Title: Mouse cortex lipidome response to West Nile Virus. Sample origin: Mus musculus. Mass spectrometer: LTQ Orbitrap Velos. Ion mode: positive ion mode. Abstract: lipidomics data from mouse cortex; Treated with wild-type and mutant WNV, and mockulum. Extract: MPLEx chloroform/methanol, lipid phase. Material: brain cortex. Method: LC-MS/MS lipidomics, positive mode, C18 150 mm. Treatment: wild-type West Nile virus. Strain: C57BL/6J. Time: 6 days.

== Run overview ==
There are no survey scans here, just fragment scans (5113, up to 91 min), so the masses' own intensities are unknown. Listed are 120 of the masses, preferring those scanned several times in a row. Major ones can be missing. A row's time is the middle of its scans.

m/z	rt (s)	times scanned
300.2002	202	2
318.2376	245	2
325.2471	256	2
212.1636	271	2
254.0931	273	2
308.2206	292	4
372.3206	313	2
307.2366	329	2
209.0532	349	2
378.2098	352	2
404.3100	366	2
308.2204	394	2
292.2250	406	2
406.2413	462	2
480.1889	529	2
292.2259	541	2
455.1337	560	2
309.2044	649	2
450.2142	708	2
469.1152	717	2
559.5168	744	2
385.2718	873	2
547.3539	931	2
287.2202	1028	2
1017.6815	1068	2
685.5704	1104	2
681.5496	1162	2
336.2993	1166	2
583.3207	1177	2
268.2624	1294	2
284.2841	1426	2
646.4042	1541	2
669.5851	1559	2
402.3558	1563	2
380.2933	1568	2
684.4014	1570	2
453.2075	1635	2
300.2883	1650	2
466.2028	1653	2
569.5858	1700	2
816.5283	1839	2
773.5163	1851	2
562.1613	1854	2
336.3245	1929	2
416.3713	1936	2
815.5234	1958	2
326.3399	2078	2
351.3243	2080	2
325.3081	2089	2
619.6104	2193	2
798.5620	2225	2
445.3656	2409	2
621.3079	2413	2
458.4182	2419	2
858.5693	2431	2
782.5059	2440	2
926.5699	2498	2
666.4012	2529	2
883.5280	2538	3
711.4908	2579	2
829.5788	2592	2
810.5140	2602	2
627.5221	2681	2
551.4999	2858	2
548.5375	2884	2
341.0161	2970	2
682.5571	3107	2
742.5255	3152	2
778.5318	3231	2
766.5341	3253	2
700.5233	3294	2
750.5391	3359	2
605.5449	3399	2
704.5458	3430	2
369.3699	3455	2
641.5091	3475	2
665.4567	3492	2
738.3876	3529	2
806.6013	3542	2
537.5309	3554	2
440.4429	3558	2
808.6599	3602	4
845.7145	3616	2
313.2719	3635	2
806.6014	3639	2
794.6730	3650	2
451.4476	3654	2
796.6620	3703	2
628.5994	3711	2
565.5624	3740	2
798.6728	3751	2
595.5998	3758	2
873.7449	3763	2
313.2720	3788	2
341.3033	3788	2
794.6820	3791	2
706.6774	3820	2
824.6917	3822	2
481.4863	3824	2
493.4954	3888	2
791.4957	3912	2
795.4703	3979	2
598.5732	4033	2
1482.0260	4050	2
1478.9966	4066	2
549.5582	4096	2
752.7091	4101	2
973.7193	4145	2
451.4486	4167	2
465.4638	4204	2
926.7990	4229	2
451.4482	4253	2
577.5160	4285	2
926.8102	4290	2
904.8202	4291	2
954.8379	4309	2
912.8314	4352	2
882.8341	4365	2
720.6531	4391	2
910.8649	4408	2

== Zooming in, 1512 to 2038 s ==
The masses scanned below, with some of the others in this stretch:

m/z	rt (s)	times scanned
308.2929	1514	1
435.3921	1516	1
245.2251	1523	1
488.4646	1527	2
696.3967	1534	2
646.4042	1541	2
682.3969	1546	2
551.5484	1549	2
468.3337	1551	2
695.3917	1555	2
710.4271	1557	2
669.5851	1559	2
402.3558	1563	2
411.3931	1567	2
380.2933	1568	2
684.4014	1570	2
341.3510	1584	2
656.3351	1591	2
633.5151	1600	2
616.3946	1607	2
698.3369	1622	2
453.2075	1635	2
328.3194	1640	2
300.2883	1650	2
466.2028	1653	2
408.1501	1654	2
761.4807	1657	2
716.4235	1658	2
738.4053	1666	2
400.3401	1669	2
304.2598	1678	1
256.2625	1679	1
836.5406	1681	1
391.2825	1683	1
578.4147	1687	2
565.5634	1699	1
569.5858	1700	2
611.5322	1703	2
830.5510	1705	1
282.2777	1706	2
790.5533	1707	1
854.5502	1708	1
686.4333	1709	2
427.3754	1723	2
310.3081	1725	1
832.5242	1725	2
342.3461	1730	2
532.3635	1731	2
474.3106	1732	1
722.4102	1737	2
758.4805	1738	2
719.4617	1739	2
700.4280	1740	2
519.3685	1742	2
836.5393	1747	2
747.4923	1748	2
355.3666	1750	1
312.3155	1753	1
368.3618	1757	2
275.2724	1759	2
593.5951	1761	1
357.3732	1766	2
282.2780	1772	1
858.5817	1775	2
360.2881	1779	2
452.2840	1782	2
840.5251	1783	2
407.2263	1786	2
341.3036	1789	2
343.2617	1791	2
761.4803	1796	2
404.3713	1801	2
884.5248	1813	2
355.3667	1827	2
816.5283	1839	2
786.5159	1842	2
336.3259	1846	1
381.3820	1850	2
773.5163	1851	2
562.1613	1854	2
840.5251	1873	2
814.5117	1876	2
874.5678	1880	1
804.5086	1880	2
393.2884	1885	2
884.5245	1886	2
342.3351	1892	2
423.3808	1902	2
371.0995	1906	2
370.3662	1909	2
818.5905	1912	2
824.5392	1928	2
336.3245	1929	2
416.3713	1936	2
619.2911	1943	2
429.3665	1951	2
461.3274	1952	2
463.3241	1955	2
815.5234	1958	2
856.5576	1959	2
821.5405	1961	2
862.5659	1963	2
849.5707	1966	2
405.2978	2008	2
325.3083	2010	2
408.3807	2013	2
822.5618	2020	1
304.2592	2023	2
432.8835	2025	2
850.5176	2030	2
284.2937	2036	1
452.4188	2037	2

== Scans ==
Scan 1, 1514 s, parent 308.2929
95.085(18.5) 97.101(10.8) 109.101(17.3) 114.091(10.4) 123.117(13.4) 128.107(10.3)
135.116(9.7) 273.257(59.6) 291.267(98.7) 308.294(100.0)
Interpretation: Likely the lipid FA 20:2 amide (C20H37NO, [M+H]+). Confidence 0.88.
Assigned peaks: 308.294 precursor; 291.267 C20H35O+ loss of NH3; 273.257 C20H33+ loss of H2O + NH3; 135.116 C10H15+; 128.107 C7H14NO+; 123.117 C9H15+; 114.091 C6H12NO+; 109.101 C8H13+; 97.101 C7H13+; 95.085 C7H11+

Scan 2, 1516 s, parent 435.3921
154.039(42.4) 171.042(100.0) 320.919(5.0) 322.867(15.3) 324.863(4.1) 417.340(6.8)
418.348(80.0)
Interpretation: The ion is C27H51N2O2+. A better scan would help confirm this. Some main peaks are unassigned, so the spectrum may be mixed.

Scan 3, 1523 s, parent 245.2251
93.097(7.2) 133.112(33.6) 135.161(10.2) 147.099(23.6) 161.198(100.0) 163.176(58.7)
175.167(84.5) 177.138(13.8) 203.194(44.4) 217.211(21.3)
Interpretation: The ion is C18H29+. A better scan would help confirm this. Some main peaks are unassigned, so the spectrum may be mixed.

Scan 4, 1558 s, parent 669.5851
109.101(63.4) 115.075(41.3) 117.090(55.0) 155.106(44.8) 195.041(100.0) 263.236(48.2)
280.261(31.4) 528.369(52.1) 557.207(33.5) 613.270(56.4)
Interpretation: Fragments with one fitting formula: 115.075 C6H11O2+, 109.101 C8H13+.

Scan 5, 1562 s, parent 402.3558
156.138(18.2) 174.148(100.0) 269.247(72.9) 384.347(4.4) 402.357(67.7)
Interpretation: Likely formula C23H47NO4 ([M+H]+, ion C23H48NO4+). Confidence 0.98.
Assigned peaks: 402.357 precursor; 384.347 C23H46NO3+ loss of H2O; 269.247 C17H33O2+; 174.148 C9H20NO2+; 156.138 C9H18NO+

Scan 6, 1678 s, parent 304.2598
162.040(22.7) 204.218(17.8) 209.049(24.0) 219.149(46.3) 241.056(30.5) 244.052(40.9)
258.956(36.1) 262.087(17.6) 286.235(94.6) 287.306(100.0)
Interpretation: The ion is C18H35NNaO+. Another ion of the same compound would help confirm this.

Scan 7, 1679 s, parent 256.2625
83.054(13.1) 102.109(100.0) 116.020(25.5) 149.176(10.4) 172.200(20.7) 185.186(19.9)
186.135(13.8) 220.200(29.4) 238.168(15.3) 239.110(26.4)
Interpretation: Tentative composition C16H34NO+. A better scan would help confirm this.

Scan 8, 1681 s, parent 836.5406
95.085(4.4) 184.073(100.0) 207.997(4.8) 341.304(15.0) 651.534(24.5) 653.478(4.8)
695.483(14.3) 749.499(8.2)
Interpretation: Lipid PS 40:6 (C46H78NO10P, [M+H]+); chains and positions are not fixed. Confidence 0.92.
Assigned peaks: 695.483 C36H72O10P+; 653.478 C41H65O6+; 651.534 C43H71O4+; 341.304 C21H41O3+; 184.073 C5H15NO4P+; 95.085 C7H11+

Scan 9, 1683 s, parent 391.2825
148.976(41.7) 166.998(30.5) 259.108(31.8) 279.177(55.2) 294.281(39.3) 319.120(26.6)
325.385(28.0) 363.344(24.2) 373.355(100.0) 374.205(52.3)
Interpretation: The ion is C24H39O4+. A better scan would help confirm this.

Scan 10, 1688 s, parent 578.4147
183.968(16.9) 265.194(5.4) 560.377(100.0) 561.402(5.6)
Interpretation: The ion is C30H61NO7P+. A better scan would help confirm this. Some main peaks are unassigned, so the spectrum may be mixed.

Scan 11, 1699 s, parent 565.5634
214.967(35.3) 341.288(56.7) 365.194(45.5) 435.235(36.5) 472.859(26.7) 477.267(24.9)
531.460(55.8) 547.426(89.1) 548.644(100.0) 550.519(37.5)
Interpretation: The ion is C36H73N2O2+. A better scan would help confirm this.

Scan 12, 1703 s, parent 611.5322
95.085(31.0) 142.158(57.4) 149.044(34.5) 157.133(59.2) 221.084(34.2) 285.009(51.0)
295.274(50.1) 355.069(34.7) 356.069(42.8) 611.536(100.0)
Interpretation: Fragments with one fitting formula: 157.133 C8H17N2O+, 142.158 C9H20N+, 95.085 C7H11+.

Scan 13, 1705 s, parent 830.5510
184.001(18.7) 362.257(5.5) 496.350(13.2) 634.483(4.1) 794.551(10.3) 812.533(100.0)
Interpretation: Tentative composition C44H81NO11P+. A better scan would help confirm this.

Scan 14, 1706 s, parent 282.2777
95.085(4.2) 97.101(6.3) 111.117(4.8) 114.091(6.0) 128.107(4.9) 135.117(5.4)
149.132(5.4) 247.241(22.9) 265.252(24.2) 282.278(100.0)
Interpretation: A weak lead: FA 18:1 amide, C18H35NO, [M+H]+. Confidence 0.50.
Assigned peaks: 282.278 precursor; 265.252 C18H33O+ loss of NH3; 247.241 C18H31+ loss of H2O + NH3; 149.132 C11H17+; 135.117 C10H15+; 128.107 C7H14NO+; 114.091 C6H12NO+; 111.117 C8H15+; 97.101 C7H13+; 95.085 C7H11+

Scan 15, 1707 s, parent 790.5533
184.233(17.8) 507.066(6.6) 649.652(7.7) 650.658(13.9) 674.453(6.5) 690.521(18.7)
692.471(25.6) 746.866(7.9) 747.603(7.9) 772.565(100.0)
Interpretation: Tentative composition C42H81NO10P+. A better scan would help confirm this.

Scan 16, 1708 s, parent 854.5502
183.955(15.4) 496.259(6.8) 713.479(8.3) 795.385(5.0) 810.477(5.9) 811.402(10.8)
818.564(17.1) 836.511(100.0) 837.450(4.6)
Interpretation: Tentative composition C46H81NO11P+. Another ion of the same compound would help confirm this. Some main peaks are unassigned, so the spectrum may be mixed.

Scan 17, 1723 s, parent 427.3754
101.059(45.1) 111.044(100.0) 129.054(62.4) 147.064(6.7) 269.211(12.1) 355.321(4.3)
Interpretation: Likely formula C26H50O4 ([M+H]+, ion C26H51O4+). Confidence 0.99.
Structure candidates for C26H50O4 [M+H]+, most likely first: 0.21 bis(8-methylnonyl) hexanedioate, CC(C)CCCCCCCOC(=O)CCCCC(=O)OCCCCCCCC(C)C; 0.08 didecyl hexanedioate, CCCCCCCCCCOC(=O)CCCCC(=O)OCCCCCCCCCC; 0.03 bis(5-methyl-2-propan-2-ylhexyl) hexanedioate, CC(C)CCC(COC(=O)CCCCC(=O)OCC(CCC(C)C)C(C)C)C(C)C; 0.68 other
Assigned peaks: 355.321 C22H43O3+ loss of C4H8O; 269.211 C16H29O3+; 147.064 C6H11O4+; 129.054 C6H9O3+; 111.044 C6H7O2+; 101.059 C5H9O2+

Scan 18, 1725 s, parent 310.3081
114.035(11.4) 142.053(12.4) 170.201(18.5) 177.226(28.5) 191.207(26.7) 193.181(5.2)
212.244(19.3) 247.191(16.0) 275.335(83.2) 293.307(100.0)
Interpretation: Tentative composition C20H40NO+. May be an in-source fragment.

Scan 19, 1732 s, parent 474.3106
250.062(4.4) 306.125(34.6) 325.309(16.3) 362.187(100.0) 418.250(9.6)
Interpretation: Tentative composition C28H45NO3P+. Confidence 0.71. Likely class: Benzene and substituted derivatives. A better scan would help confirm this.
Structure candidates for C28H44NO3P [M+H]+, most likely first: 0.11 CC(C)(C)c1ccc(OP(N)(=O)Oc2ccc(C(C)(C)C)cc2C(C)(C)C)c(C(C)(C)C)c1 (in silico); 0.89 other
Assigned peaks: 418.250 C24H37NO3P+ loss of C4H8; 362.187 C20H29NO3P+; 306.125 C16H21NO3P+; 250.062 C12H13NO3P+

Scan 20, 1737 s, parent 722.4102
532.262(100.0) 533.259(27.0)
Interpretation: Tentative composition C42H57N3NaO6+. A better scan would help confirm this.

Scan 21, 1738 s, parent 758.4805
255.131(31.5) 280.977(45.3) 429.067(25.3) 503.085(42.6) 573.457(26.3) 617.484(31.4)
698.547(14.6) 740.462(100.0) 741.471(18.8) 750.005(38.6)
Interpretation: Tentative composition C44H64N5O6+. Another ion of the same compound would help confirm this.

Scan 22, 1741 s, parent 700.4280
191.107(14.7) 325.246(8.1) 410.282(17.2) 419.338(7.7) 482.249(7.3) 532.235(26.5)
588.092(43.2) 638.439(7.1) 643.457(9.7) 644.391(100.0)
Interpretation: Tentatively Antioxidant TH-1790, Cc1cc(C(C)(C)C)c(O)c(C)c1Cn1c(=O)n(Cc2c(C)cc(C(C)(C)C)c(O)c2C)c(=O)n(Cc2c(C)cc(C(C)(C)C)c(O)c2C)c1=O (C42H57N3O6, [M+H]+). Another ion of the same compound would help confirm this. Confidence 0.50.
Assigned peaks: 644.391 C40H54NO6+ loss of C2H4N2; 410.282 C30H36N+

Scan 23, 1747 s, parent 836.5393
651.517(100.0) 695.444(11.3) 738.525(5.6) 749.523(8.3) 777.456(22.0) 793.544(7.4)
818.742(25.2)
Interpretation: The ion is C46H79NO10P+. Confidence 0.98. Likely class: Glycerophospholipids. A better scan would help confirm this.
Assigned peaks: 651.517 C39H71O7+

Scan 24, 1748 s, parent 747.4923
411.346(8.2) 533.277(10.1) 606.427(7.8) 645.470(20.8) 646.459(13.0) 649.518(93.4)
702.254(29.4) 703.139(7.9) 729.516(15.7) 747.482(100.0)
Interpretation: A weak lead: PA 40:7, C43H71O8P, [M+H]+. Confidence 0.58.
Assigned peaks: 649.518 C43H69O4+ loss of H3PO4; 646.459 C42H62O5+•; 411.346 C25H47O4+

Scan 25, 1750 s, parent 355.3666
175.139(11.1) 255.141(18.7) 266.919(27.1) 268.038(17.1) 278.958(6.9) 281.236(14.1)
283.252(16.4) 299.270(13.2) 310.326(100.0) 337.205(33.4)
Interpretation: The ion is C22H47N2O+. A better scan would help confirm this.

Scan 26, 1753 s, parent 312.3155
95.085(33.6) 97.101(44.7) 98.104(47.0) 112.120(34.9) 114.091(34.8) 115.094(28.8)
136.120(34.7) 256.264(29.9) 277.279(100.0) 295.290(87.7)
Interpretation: Precursor loses NH3 to 295.290, H2O + NH3 to 277.279. Fragments with one fitting formula: 97.101 C7H13+, 95.085 C7H11+.

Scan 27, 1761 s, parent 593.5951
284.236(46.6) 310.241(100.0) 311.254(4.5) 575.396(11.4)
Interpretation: Tentative composition C38H77N2O2+. A better scan would help confirm this.

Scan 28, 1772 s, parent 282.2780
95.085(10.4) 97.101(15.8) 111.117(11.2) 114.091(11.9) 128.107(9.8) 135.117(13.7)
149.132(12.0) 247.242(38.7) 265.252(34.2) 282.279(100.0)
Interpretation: A weak lead: FA 18:1 amide, C18H35NO, [M+H]+. Confidence 0.50.
Assigned peaks: 282.279 precursor; 265.252 C18H33O+ loss of NH3; 247.242 C18H31+ loss of H2O + NH3; 149.132 C11H17+; 135.117 C10H15+; 128.107 C7H14NO+; 114.091 C6H12NO+; 111.117 C8H15+; 97.101 C7H13+; 95.085 C7H11+

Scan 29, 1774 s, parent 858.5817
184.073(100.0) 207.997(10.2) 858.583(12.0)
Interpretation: Tentatively CCCCCCCCC=CCCCCCCCC(=O)OCC(COP(=O)([O-])OCC[N+](C)(C)C)OC(=O)CCCC=CCC1C(O)CC(O)C1C=CC(O)CCCCC or a related isomer (C46H84NO11P, [M+H]+). Confidence 0.50.
Assigned peaks: 858.583 precursor; 184.073 C5H15NO4P+

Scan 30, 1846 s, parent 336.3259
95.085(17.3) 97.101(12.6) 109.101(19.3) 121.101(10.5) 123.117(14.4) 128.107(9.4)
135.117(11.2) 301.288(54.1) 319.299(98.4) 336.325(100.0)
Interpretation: The ion is C22H42NO+. Confidence 0.99.
Assigned peaks: 336.325 precursor; 319.299 C22H39O+ loss of NH3; 301.288 C22H37+ loss of H2O + NH3; 135.117 C10H15+; 128.107 C7H14NO+; 123.117 C9H15+; 121.101 C9H13+; 109.101 C8H13+; 97.101 C7H13+; 95.085 C7H11+

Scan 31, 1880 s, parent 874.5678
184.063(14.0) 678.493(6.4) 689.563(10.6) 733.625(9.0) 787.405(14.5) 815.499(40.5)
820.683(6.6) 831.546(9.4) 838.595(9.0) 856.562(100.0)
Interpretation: Precursor loses H2O to 856.562, C3H9N to 815.499.

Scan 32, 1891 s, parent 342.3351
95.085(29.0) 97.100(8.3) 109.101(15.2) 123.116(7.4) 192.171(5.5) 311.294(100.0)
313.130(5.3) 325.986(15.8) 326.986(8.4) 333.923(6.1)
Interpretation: The ion is C21H44NO2+. Confidence 0.99.
Assigned peaks: 311.294 C20H39O2+ loss of CH5N; 123.116 C9H15+; 109.101 C8H13+; 97.100 C7H13+; 95.085 C7H11+

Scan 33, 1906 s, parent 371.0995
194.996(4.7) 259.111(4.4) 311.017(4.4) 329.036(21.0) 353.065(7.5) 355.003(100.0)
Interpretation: Reads as siloxane background ion. A better scan would help confirm this. Confidence 0.93.

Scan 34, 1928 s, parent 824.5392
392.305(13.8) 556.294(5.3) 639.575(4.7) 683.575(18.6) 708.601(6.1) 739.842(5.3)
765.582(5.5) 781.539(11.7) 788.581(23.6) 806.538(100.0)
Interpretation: The ion is C45H79NO10P+. A better scan would help confirm this.

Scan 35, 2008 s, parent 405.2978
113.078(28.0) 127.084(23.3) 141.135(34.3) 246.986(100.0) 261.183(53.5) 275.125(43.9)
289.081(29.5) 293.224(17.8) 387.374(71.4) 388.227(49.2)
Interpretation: Tentative composition C25H41O4+. A better scan would help confirm this. Some main peaks are unassigned, so the spectrum may be mixed.

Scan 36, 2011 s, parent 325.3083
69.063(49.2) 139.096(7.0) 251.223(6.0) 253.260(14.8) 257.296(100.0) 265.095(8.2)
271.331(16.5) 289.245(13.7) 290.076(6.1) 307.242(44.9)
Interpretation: Tentative composition C21H41O2+. A better scan would help confirm this. Some main peaks are unassigned, so the spectrum may be mixed.

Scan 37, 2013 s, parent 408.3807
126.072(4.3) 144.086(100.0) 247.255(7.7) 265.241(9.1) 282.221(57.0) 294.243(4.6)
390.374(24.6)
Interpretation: The ion is C26H50NO2+. A better scan would help confirm this. Some main peaks are unassigned, so the spectrum may be mixed.

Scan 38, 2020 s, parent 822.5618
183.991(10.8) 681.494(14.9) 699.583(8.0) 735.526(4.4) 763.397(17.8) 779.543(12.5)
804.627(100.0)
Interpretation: Tentative composition C46H81NO9P+. A better scan would help confirm this. Some main peaks are unassigned, so the spectrum may be mixed.

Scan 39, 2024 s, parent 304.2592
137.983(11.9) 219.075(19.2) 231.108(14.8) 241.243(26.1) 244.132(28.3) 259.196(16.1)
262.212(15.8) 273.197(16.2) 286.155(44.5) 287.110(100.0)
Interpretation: The ion is C18H35NNaO+. Another ion of the same compound would help confirm this. Some main peaks are unassigned, so the spectrum may be mixed.

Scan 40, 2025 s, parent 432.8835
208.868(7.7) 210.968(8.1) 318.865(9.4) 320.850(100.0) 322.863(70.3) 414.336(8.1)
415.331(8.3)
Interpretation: Reads as inorganic or metal-containing ion. A better scan would help confirm this. Confidence 0.78.

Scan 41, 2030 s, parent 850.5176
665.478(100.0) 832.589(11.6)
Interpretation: The ion is C46H77NO11P+. A better scan would help confirm this. Confidence 0.91.
Assigned peaks: 665.478 C42H65O6+

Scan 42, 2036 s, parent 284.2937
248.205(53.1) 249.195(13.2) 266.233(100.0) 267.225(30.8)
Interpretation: Tentative composition C18H38NO+. A better scan would help confirm this. Some main peaks are unassigned, so the spectrum may be mixed.

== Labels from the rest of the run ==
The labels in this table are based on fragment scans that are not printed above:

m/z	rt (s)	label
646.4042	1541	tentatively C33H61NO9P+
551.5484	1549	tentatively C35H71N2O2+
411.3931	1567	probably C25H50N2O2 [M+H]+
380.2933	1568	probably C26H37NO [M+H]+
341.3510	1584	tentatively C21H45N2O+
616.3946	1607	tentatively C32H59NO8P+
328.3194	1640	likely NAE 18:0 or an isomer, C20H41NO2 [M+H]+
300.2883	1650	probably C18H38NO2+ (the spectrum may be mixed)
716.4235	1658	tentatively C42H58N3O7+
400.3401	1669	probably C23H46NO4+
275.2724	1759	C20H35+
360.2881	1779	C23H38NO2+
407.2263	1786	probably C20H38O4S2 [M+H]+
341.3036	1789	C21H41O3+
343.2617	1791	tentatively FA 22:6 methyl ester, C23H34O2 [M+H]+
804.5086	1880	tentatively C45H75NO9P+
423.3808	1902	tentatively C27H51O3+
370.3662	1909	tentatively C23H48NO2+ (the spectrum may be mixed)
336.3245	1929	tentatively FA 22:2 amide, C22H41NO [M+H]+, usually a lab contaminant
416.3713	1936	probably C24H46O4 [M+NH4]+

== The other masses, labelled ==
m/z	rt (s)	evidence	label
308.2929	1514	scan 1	likely FA 20:2 amide, C20H37NO [M+H]+
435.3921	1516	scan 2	probably C27H51N2O2+ (the spectrum may be mixed)
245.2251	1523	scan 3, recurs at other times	probably C18H29+ (the spectrum may be mixed) (perhaps background, or a peak's tail)
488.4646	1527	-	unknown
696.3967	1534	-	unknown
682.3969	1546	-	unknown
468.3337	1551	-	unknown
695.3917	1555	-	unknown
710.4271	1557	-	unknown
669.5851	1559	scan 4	unknown
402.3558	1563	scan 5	probably C23H47NO4 [M+H]+
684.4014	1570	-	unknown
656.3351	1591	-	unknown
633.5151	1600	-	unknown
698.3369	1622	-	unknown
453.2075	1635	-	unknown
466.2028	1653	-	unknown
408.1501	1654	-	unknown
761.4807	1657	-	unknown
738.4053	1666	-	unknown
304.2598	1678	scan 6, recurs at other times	probably C18H35NNaO+ (perhaps background, or a peak's tail)
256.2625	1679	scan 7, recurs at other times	tentatively C16H34NO+ (perhaps background, or a peak's tail)
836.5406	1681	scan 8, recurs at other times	PS 40:6, C46H78NO10P [M+H]+ (perhaps background, or a peak's tail)
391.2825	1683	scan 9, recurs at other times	probably C24H39O4+ (perhaps background, or a peak's tail)
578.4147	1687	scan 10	probably C30H61NO7P+ (the spectrum may be mixed)
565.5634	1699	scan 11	probably C36H73N2O2+
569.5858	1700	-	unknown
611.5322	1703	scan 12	unknown
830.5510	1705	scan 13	tentatively C44H81NO11P+
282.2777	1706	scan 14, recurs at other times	tentatively FA 18:1 amide, C18H35NO [M+H]+, usually a lab contaminant (perhaps background, or a peak's tail)
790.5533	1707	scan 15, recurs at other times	tentatively C42H81NO10P+ (perhaps background, or a peak's tail)
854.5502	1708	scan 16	tentatively C46H81NO11P+ (the spectrum may be mixed)
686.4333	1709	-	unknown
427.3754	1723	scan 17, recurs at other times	probably C26H50O4 [M+H]+ (perhaps background, or a peak's tail)
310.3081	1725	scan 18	tentatively C20H40NO+
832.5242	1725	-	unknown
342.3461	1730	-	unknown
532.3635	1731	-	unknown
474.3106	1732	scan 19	tentatively C28H45NO3P+
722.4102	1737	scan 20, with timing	probably [M+Na]+ of the molecule that gives 700.4280 (tentatively Antioxidant TH-1790), usually a lab contaminant
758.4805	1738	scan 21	tentatively C44H64N5O6+
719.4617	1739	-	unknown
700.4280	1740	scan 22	tentatively Antioxidant TH-1790, C42H57N3O6 [M+H]+, usually a lab contaminant
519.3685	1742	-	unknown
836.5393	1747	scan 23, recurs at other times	probably C46H79NO10P+ (perhaps background, or a peak's tail)
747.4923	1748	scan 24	tentatively PA 40:7, C43H71O8P [M+H]+
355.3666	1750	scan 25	probably C22H47N2O+
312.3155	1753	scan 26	unknown
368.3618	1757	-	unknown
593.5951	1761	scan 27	tentatively C38H77N2O2+
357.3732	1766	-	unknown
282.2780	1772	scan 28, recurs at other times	tentatively FA 18:1 amide, C18H35NO [M+H]+, usually a lab contaminant (perhaps background, or a peak's tail)
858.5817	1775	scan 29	tentatively CCCCCCCCC=CCCCCCCCC(=O)OCC(COP(=O)([O-])OCC[N+](C)(C)C)OC(=O)CCCC=CCC1C(O)CC(O)C1C=CC(O)CCCCC or an isomer, C46H84NO11P [M+H]+
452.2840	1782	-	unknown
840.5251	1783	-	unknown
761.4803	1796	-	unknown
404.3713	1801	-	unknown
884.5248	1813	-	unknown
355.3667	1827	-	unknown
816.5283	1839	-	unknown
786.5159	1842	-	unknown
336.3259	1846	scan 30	C22H42NO+
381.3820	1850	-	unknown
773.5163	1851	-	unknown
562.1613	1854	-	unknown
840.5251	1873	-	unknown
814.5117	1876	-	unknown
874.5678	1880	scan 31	unknown
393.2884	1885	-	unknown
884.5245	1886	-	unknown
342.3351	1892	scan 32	C21H44NO2+
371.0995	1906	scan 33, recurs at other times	probably a siloxane background ion (perhaps background, or a peak's tail)
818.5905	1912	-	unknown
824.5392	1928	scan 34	probably C45H79NO10P+
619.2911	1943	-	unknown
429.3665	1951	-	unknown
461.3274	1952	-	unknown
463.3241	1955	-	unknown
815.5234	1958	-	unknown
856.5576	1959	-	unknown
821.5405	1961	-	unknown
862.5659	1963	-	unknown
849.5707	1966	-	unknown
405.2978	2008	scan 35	tentatively C25H41O4+ (the spectrum may be mixed)
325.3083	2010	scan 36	tentatively C21H41O2+ (the spectrum may be mixed)
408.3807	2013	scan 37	probably C26H50NO2+ (the spectrum may be mixed)
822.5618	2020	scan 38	tentatively C46H81NO9P+ (the spectrum may be mixed)
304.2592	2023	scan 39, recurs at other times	probably C18H35NNaO+ (the spectrum may be mixed) (perhaps background, or a peak's tail)
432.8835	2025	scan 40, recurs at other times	probably an inorganic or metal-containing ion (perhaps background, or a peak's tail)
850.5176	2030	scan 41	probably C46H77NO11P+
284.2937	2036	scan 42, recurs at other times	tentatively C18H38NO+ (the spectrum may be mixed) (perhaps background, or a peak's tail)
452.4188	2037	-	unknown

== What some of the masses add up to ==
- At 1740 s, 2 masses probably come from one molecule, tentatively Antioxidant TH-1790 (C42H57N3O6), usually a lab contaminant: 700.4280 [M+H]+ and 722.4102 [M+Na]+.